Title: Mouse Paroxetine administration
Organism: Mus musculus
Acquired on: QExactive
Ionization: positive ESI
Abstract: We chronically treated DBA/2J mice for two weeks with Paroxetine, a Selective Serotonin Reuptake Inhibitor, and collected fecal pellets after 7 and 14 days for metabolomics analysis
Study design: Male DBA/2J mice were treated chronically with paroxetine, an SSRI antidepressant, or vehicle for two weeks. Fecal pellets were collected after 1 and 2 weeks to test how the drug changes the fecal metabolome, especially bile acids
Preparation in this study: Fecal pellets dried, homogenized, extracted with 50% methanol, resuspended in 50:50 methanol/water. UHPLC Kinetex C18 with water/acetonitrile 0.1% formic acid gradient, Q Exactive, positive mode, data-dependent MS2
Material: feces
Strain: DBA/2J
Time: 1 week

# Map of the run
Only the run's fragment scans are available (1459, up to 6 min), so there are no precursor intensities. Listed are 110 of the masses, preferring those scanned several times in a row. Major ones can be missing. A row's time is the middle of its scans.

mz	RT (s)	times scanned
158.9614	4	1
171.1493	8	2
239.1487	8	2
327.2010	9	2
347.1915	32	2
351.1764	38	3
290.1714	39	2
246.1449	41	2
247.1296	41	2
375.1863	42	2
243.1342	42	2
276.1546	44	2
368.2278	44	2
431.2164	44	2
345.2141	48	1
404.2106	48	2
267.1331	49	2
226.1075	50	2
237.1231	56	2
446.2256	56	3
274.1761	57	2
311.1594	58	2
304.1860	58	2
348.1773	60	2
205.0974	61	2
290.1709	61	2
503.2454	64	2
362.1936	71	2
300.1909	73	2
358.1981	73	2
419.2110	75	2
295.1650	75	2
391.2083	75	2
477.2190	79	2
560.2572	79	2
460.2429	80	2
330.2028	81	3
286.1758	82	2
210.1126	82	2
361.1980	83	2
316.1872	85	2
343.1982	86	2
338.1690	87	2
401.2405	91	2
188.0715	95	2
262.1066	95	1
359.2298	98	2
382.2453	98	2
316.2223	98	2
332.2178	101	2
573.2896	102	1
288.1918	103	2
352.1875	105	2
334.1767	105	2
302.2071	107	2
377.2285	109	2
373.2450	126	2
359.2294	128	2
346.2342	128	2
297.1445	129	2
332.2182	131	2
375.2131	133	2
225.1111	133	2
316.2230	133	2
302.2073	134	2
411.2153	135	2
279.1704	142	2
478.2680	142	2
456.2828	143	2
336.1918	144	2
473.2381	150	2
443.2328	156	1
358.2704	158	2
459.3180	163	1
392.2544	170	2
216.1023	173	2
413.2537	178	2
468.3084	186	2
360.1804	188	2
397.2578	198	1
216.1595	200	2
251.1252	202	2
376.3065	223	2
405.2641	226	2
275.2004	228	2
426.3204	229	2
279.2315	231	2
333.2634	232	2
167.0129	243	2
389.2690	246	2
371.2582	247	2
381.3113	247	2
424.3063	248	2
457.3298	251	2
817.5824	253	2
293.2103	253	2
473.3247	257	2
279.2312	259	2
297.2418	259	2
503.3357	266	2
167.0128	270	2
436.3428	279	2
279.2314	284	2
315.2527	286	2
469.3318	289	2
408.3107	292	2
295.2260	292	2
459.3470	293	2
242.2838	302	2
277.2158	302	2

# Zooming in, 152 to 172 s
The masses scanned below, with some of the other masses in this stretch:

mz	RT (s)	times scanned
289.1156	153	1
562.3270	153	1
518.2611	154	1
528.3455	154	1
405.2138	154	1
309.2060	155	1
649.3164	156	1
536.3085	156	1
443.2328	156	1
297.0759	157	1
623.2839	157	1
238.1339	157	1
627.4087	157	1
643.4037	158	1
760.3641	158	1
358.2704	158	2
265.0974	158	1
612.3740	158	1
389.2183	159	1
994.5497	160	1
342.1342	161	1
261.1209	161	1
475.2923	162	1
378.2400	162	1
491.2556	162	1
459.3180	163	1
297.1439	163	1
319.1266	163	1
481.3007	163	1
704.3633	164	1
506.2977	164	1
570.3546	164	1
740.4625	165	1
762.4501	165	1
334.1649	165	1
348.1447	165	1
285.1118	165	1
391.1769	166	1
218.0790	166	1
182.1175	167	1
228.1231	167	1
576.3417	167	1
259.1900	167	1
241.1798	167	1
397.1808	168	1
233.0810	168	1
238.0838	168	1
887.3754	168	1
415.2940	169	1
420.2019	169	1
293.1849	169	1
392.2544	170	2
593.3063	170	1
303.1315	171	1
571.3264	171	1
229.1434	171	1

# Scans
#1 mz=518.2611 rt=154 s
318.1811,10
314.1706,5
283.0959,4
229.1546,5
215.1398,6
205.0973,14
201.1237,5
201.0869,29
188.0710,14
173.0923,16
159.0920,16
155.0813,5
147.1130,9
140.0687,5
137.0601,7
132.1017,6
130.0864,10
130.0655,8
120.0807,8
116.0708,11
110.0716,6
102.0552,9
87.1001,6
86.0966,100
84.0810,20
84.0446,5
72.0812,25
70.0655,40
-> Best ion formula, uncertain: C24H40NO11+. This spectrum alone may not be enough to confirm it. (p = 0.57).
Peak assignments: 137.0601 C8H9O2+ | 188.0710 C11H10NO2+ | 283.0959 C17H15O4+ | 318.1811 C19H26O4+•

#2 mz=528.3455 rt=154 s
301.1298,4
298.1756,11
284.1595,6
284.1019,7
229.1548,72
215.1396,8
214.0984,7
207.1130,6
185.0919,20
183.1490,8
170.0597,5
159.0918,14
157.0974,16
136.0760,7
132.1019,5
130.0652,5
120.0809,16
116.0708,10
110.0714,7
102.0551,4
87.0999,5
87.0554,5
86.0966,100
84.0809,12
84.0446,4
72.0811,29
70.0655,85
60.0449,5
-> By mass alone: 159.0918 C10H11N2+, 136.0760 C8H10NO+, 120.0809 C8H10N+, 116.0708 C5H10NO2+, 86.0966 C5H12N+, 84.0809 C5H10N+, 72.0811 C4H10N+, 70.0655 C4H8N+. Commonly read as 120.0809 (phenylalanine immonium), 86.0966 (leucine or isoleucine immonium), 70.0655 (proline immonium), though other structures fit.

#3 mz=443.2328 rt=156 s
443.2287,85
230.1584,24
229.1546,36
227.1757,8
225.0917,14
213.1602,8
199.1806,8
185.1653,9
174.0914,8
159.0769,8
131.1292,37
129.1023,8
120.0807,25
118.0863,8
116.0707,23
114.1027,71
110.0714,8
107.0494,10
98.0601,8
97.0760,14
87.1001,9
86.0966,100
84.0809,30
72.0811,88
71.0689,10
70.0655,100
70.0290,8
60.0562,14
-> By mass alone: 131.1292 C5H15N4+, 120.0807 C8H10N+, 118.0863 C5H12NO2+, 116.0707 C5H10NO2+, 107.0494 C7H7O+, 97.0760 C5H9N2+, 86.0966 C5H12N+, 84.0809 C5H10N+, 72.0811 C4H10N+, 70.0655 C4H8N+, 70.0290 C3H4NO+. Commonly read as 120.0807 (phenylalanine immonium), 86.0966 (leucine or isoleucine immonium), 84.0809 (lysine or pipecolate immonium), though other structures fit.

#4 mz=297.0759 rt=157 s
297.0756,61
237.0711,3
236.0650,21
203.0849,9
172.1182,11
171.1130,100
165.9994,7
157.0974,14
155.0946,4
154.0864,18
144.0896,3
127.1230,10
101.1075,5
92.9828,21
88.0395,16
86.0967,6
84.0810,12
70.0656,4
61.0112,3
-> By mass alone: 127.1230 C7H15N2+, 101.1075 C5H13N2+, 88.0395 C3H6NO2+, 86.0967 C5H12N+, 84.0810 C5H10N+.

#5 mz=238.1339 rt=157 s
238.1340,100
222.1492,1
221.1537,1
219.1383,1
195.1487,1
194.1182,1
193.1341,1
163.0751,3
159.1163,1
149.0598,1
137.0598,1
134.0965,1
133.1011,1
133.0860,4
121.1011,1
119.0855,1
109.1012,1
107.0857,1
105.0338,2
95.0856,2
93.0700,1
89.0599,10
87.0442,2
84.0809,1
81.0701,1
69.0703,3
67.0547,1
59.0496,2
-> By mass alone: 159.1163 C12H15+, 134.0965 C9H12N+, 133.1011 C10H13+, 121.1011 C9H13+, 119.0855 C9H11+, 109.1012 C8H13+, 107.0857 C8H11+, 95.0856 C7H11+, 93.0700 C7H9+, 84.0809 C5H10N+, 69.0703 C5H9+, 67.0547 C5H7+, 59.0496 C3H7O+.

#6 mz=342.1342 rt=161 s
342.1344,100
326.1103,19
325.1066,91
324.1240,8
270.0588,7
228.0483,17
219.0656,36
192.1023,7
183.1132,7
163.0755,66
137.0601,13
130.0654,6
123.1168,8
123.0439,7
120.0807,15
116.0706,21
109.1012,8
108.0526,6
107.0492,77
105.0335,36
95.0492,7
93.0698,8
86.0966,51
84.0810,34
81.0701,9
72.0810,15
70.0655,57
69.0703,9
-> Best ion formula, uncertain: C19H20NO5+. A better scan would help confirm this. (p = 0.88).
Peak assignments: 69.0703 C5H9+ | 70.0655 C4H8N+ | 72.0810 C4H10N+ | 81.0701 C6H9+ | 84.0810 C5H10N+ | 86.0966 C5H12N+ | 93.0698 C7H9+ | 95.0492 C6H7O+ | 105.0335 C7H5O+ | 107.0492 C7H7O+ | 109.1012 C8H13+ | 116.0706 C5H10NO2+ | 120.0807 C8H10N+ | 123.0439 C7H7O2+ | 123.1168 C9H15+ | 130.0654 C9H8N+ | 137.0601 C8H9O2+ | 163.0755 C10H11O2+ | 192.1023 C11H14NO2+ | 219.0656 C12H11O4+ | 324.1240 C19H18NO4+ loss of H2O | 325.1066 C19H17O5+ loss of NH3 | 342.1344 C19H20NO5+ precursor

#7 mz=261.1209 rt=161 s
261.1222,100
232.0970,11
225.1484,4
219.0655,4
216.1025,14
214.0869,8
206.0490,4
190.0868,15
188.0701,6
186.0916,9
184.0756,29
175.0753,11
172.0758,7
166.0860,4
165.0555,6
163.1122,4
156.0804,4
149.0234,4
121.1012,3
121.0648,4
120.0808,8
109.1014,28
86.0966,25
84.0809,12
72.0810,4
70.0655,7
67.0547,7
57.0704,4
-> By mass alone: 163.1122 C11H15O+, 121.1012 C9H13+, 120.0808 C8H10N+, 109.1014 C8H13+, 86.0966 C5H12N+, 84.0809 C5H10N+, 72.0810 C4H10N+, 70.0655 C4H8N+, 67.0547 C5H7+, 57.0704 C4H9+. Commonly read as 120.0808 (phenylalanine immonium), 84.0809 (lysine or pipecolate immonium), 70.0655 (proline immonium), though other structures fit.

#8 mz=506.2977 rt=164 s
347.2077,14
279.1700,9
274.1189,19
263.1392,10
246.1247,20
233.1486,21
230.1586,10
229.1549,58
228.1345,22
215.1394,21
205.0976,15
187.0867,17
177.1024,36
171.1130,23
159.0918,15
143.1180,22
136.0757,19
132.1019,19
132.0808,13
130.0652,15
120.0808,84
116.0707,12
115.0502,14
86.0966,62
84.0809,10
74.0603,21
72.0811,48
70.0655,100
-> Best ion formula, uncertain: C25H40N5O6+. (p = 0.70).
Peak assignments: 70.0655 C4H8N+ | 72.0811 C4H10N+ | 74.0603 C3H8NO+ | 84.0809 C5H10N+ | 86.0966 C5H12N+ | 115.0502 C4H7N2O2+ | 116.0707 C5H10NO2+ | 120.0808 C8H10N+ | 130.0652 C9H8N+ | 132.0808 C9H10N+ | 132.1019 C6H14NO2+ | 136.0757 C8H10NO+ | 143.1180 C7H15N2O+ | 159.0918 C10H11N2+ | 171.1130 C8H15N2O2+ | 177.1024 C10H13N2O+ | 187.0867 C11H11N2O+ | 205.0976 C11H13N2O2+ | 215.1394 C10H19N2O3+ | 228.1345 C10H18N3O3+ | 229.1549 C11H21N2O3+ | 246.1247 C13H16N3O2+ | 263.1392 C14H19N2O3+ | 274.1189 C14H16N3O3+ | 279.1700 C15H23N2O3+ | 347.2077 C18H27N4O3+

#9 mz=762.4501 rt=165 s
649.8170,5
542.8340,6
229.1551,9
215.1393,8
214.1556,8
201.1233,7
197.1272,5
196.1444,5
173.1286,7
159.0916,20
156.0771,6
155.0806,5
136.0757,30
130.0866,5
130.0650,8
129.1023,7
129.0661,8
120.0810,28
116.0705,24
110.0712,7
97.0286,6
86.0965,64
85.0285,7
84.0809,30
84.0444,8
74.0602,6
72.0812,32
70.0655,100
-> By mass alone: 159.0916 C10H11N2+, 130.0866 C6H12NO2+, 130.0650 C9H8N+, 120.0810 C8H10N+, 116.0705 C5H10NO2+, 110.0712 C5H8N3+, 97.0286 C5H5O2+, 86.0965 C5H12N+, 85.0285 C4H5O2+, 84.0809 C5H10N+, 84.0444 C4H6NO+, 74.0602 C3H8NO+, 72.0812 C4H10N+, 70.0655 C4H8N+. Commonly read as 159.0916 (tryptophan immonium), 120.0810 (phenylalanine immonium), 86.0965 (leucine or isoleucine immonium), though other structures fit.

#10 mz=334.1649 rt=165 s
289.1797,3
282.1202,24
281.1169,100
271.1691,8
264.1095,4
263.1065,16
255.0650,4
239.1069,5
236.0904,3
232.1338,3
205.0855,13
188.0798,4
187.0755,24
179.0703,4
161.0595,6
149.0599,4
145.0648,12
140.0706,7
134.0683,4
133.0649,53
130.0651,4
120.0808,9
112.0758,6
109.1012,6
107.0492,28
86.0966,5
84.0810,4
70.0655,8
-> Likely formula C18H20O5 ([M+NH4]+, ion C18H24NO5+). (p = 0.95).
Peak assignments: 107.0492 C7H7O+ | 109.1012 C8H13+ | 133.0649 C9H9O+ | 145.0648 C10H9O+ | 161.0595 C10H9O2+ | 187.0755 C12H11O2+ | 205.0855 C12H13O3+ | 239.1069 C16H15O2+ | 263.1065 C18H15O2+ | 281.1169 C18H17O3+ loss of 2 H2O + NH3

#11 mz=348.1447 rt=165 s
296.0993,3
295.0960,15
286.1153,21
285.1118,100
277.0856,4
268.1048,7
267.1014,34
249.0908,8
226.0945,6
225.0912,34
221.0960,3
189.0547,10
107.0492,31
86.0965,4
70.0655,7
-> Likely formula C18H18O6 ([M+NH4]+, ion C18H22NO6+). (p = 0.98).
Peak assignments: 107.0492 C7H7O+ | 189.0547 C11H9O3+ | 225.0912 C15H13O2+ | 249.0908 C17H13O2+ | 267.1014 C17H15O3+ | 285.1118 C17H17O4+ loss of CH5NO2 | 295.0960 C18H15O4+ loss of 2 H2O + NH3

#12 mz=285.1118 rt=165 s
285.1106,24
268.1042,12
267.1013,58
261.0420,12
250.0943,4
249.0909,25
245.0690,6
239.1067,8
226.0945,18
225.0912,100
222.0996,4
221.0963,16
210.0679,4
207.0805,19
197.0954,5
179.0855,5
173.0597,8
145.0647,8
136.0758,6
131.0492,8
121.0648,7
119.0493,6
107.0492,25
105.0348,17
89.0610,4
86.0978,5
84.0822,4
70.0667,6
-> Ion formula C17H17O4+; adduct and structure open. (p = 1.00).
Peak assignments: 107.0492 C7H7O+ | 119.0493 C8H7O+ | 121.0648 C8H9O+ | 131.0492 C9H7O+ | 145.0647 C10H9O+ | 173.0597 C11H9O2+ | 179.0855 C14H11+ | 197.0954 C14H13O+ loss of C3H4O3 | 207.0805 C15H11O+ loss of C2H6O3 | 221.0963 C16H13O+ loss of CH2O2 + H2O | 225.0912 C15H13O2+ loss of C2H4O2 | 239.1067 C16H15O2+ loss of CH2O2 | 249.0909 C17H13O2+ loss of 2 H2O | 267.1013 C17H15O3+ loss of H2O | 285.1106 C17H17O4+ precursor

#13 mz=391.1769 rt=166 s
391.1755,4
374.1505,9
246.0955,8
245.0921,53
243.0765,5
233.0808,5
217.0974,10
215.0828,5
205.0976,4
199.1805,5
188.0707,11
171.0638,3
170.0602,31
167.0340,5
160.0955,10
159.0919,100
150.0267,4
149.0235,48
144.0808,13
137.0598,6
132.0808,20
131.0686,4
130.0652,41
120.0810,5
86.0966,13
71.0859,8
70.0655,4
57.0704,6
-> C22H22N4O3, seen as [M+H]+. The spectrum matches H-trp-trp-oh, N(C(=O)C(N)Cc1c[nH]c2ccccc12)C(Cc1c[nH]c2ccccc12)C(=O)O (MSI level 2). Isomers are not excluded. (Carboxylic acids and derivatives).
Peak assignments: 57.0704 C4H9+ | 70.0655 C4H8N+ | 71.0859 C5H11+ | 86.0966 C5H12N+ | 120.0810 C8H10N+ | 130.0652 C9H8N+ indolylmethyl (quinolinium) | 132.0808 C9H10N+ from *Cc1c[nH]c2ccccc12 | 144.0808 C10H10N+ | 149.0235 C8H5O3+ | 159.0919 C10H11N2+ tryptophan immonium | 170.0602 C11H8NO+ | 188.0707 C11H10NO2+ from *C(Cc1c[nH]c2ccccc12)C(=O)O | 205.0976 C11H13N2O2+ from *NC(Cc1c[nH]c2ccccc12)C(=O)O | 215.0828 C12H11N2O2+ | 217.0974 C12H13N2O2+ | 243.0765 C13H11N2O3+ | 245.0921 C13H13N2O3+ | 374.1505 C22H20N3O3+ loss of NH3 | 391.1755 C22H23N4O3+ precursor

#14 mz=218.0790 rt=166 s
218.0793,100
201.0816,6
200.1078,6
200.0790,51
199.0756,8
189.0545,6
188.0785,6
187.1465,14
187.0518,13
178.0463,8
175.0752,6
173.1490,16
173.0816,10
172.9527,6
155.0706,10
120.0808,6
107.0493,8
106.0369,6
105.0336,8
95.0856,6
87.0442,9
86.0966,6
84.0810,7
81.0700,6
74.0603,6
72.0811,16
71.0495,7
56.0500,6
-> By mass alone: 155.0706 C8H11O3+, 120.0808 C8H10N+, 95.0856 C7H11+, 87.0442 C4H7O2+, 84.0810 C5H10N+, 81.0700 C6H9+, 74.0603 C3H8NO+, 72.0811 C4H10N+, 71.0495 C4H7O+, 56.0500 C3H6N+.

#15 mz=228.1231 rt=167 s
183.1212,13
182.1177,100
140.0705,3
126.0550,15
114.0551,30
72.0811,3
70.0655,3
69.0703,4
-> Likely formula C11H17NO4 ([M+H]+, ion C11H18NO4+). (p = 0.99). Likely class: Carboxylic acids and derivatives.
Peak assignments: 114.0551 C5H8NO2+ | 126.0550 C6H8NO2+ | 182.1177 C10H16NO2+ loss of CH2O2
Ranked candidates for C11H17NO4 [M+H]+: 15% 2-(2,6-dioxopiperidin-1-yl)-4-methylpentanoic acid, CC(C)CC(C(=O)O)N1C(=O)CCCC1=O | 14% 2-(2,6-dioxopiperidin-1-yl)-3-methylpentanoic acid, CCC(C)C(C(=O)O)N1C(=O)CCCC1=O | 8% 2-(2,6-dioxopiperidin-1-yl)hexanoic acid, CCCCC(C(=O)O)N1C(=O)CCCC1=O | 63% other

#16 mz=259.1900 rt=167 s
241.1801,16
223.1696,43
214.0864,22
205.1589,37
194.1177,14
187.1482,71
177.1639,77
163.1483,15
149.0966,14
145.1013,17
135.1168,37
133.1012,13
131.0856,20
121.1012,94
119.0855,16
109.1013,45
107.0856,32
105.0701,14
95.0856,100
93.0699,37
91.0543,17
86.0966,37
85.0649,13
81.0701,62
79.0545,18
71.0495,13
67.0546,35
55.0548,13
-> Losses from the precursor: H2O to 241.1801, 2 H2O to 223.1696, 3 H2O to 205.1589. By mass alone: 109.1013 C8H13+, 95.0856 C7H11+, 86.0966 C5H12N+, 81.0701 C6H9+, 71.0495 C4H7O+, 67.0546 C5H7+, 55.0548 C4H7+. Commonly read as 86.0966 (leucine or isoleucine immonium), though other structures fit.

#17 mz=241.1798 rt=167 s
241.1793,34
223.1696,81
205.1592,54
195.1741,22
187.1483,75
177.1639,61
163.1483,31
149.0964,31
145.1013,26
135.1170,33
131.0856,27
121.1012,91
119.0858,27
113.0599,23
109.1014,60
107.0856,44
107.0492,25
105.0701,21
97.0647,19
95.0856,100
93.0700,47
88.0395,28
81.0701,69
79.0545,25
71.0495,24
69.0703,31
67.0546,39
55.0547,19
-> Losses from the precursor: H2O to 223.1696, 2 H2O to 205.1592, 3 H2O to 187.1483, CH2O2 + H2O to 177.1639. By mass alone: 163.1483 C12H19+, 135.1170 C10H15+, 121.1012 C9H13+, 109.1014 C8H13+, 107.0856 C8H11+, 95.0856 C7H11+, 93.0700 C7H9+, 81.0701 C6H9+, 79.0545 C6H7+, 71.0495 C4H7O+, 69.0703 C5H9+, 67.0546 C5H7+, 55.0547 C4H7+.

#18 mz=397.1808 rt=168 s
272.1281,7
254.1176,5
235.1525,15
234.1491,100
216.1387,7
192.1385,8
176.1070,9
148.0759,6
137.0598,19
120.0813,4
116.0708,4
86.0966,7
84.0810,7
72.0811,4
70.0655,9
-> Best ion formula, uncertain: C19H29N2O5S+. (p = 0.81). Likely class: Carboxylic acids and derivatives.
Peak assignments: 70.0655 C4H8N+ | 72.0811 C4H10N+ | 84.0810 C5H10N+ | 86.0966 C5H12N+ | 137.0598 C8H9O2+ | 148.0759 C9H10NO+ | 176.1070 C11H14NO+ | 192.1385 C12H18NO+ | 216.1387 C14H18NO+ | 234.1491 C14H20NO2+ | 254.1176 C16H16NO2+ | 272.1281 C16H18NO3+

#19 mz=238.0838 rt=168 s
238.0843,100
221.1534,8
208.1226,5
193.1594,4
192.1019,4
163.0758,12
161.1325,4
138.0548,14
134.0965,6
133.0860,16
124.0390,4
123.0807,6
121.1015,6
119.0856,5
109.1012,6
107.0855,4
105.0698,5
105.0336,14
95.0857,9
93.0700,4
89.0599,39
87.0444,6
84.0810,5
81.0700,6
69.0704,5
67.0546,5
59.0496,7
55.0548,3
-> Likely formula C13H13NO2 ([M+Na]+, ion C13H13NNaO2+). This ion alone may not settle the call. (p = 0.76).
Peak assignments: 55.0548 C4H7+ | 59.0496 C3H7O+ | 67.0546 C5H7+ | 69.0704 C5H9+ | 81.0700 C6H9+ | 84.0810 C5H10N+ | 87.0444 C4H7O2+ | 93.0700 C7H9+ | 95.0857 C7H11+ | 105.0336 C7H5O+ | 105.0698 C8H9+ | 107.0855 C8H11+ | 119.0856 C9H11+ | 123.0807 C8H11O+ | 124.0390 C6H6NO2+ | 134.0965 C9H12N+ | 138.0548 C7H8NO2+ | 163.0758 C10H11O2+ loss of C3H2NNa | 238.0843 C13H13NNaO2+ precursor

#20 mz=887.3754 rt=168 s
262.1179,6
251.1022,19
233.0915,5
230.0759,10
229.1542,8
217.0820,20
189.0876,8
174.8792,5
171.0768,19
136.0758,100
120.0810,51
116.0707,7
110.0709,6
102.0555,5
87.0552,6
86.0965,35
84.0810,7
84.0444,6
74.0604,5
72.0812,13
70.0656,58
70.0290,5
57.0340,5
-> By mass alone: 120.0810 C8H10N+, 116.0707 C5H10NO2+, 110.0709 C5H8N3+, 102.0555 C4H8NO2+, 87.0552 C3H7N2O+, 86.0965 C5H12N+, 84.0810 C5H10N+, 84.0444 C4H6NO+, 72.0812 C4H10N+, 70.0656 C4H8N+. Commonly read as 120.0810 (phenylalanine immonium), 86.0965 (leucine or isoleucine immonium), 70.0656 (proline immonium), though other structures fit.

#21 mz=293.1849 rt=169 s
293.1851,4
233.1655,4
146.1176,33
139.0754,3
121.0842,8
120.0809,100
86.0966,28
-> Likely formula C16H24N2O3 ([M+H]+, ion C16H25N2O3+). (p = 0.99). Likely class: Carboxylic acids and derivatives.
Peak assignments: 86.0966 C5H12N+ | 120.0809 C8H10N+ | 146.1176 C7H16NO2+ | 293.1851 C16H25N2O3+ precursor
Ranked candidates for C16H24N2O3 [M+H]+: 46% COC(=O)C(CC(C)C)NC(=O)C(N)Cc1ccccc1 | 7% COC(=O)C(Cc1ccccc1)NC(=O)C(N)CC(C)C | 3% CCC(C)C(NC(=O)C(N)Cc1ccccc1)C(=O)OC (in silico) | 44% other

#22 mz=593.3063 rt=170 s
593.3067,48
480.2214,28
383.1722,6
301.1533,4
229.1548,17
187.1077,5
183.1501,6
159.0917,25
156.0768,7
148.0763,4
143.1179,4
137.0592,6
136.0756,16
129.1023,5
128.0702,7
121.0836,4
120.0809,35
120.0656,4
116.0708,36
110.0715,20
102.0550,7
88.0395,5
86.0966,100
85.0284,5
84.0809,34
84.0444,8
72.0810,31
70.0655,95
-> By mass alone: 159.0917 C10H11N2+, 120.0809 C8H10N+, 116.0708 C5H10NO2+, 102.0550 C4H8NO2+, 88.0395 C3H6NO2+, 86.0966 C5H12N+, 85.0284 C4H5O2+, 84.0809 C5H10N+, 84.0444 C4H6NO+, 72.0810 C4H10N+, 70.0655 C4H8N+. Commonly read as 159.0917 (tryptophan immonium), 120.0809 (phenylalanine immonium), 86.0966 (leucine or isoleucine immonium), though other structures fit. Ranked ion formulas (unconfirmed): C30H45N2O10+, score 0.12.

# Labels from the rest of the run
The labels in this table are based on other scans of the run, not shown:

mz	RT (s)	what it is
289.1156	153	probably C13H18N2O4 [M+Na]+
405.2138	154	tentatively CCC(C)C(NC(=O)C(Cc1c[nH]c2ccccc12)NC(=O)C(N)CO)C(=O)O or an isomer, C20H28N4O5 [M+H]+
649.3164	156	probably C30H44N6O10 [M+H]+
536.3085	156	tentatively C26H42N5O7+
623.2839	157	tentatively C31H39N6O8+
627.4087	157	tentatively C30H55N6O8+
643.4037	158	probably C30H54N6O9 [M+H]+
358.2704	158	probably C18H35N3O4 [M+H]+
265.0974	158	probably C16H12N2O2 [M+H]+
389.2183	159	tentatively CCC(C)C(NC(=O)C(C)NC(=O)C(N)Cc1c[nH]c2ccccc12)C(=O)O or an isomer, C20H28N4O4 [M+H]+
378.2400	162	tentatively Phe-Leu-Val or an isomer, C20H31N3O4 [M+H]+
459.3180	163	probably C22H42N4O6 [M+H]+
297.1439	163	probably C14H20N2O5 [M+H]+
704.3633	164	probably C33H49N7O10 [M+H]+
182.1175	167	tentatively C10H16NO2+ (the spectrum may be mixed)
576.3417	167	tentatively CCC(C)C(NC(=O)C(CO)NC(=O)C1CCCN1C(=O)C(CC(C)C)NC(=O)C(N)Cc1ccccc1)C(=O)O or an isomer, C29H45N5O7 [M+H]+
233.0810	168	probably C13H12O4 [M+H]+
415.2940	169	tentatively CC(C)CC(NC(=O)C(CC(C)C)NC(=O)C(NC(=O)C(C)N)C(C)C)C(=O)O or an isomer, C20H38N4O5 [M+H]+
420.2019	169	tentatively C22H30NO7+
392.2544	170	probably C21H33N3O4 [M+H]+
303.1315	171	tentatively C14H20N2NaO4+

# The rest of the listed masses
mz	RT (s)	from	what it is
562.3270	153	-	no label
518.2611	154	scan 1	tentatively C24H40NO11+
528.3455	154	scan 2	no label
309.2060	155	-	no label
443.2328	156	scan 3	no label
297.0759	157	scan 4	no label
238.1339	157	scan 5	no label
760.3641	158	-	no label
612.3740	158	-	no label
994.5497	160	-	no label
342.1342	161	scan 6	tentatively C19H20NO5+
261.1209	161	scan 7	no label
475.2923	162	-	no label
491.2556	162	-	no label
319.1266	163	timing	probably [M+Na]+ of the molecule that gives 297.1439 (C14H20N2O5)
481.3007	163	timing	probably [M+Na]+ of the molecule that gives 459.3180 (C22H42N4O6)
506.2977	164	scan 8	tentatively C25H40N5O6+
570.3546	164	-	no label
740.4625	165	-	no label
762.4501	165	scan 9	no label
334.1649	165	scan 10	probably C18H20O5 [M+NH4]+
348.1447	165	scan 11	probably C18H18O6 [M+NH4]+
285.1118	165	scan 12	C17H17O4+
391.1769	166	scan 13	putatively H-trp-trp-oh, C22H22N4O3 [M+H]+
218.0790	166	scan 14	no label
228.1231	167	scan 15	probably C11H17NO4 [M+H]+
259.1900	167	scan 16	no label
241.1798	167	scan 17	no label
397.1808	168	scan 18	tentatively C19H29N2O5S+
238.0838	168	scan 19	probably C13H13NO2 [M+Na]+
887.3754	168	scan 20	no label
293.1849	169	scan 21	probably C16H24N2O3 [M+H]+
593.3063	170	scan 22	no label
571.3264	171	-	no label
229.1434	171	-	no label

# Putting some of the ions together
- At 163 s, 2 masses probably come from one molecule, C22H42N4O6: 459.3180 [M+H]+ and 481.3007 [M+Na]+.
- At 163 s, 2 masses probably come from one molecule, C14H20N2O5: 297.1439 [M+H]+ and 319.1266 [M+Na]+.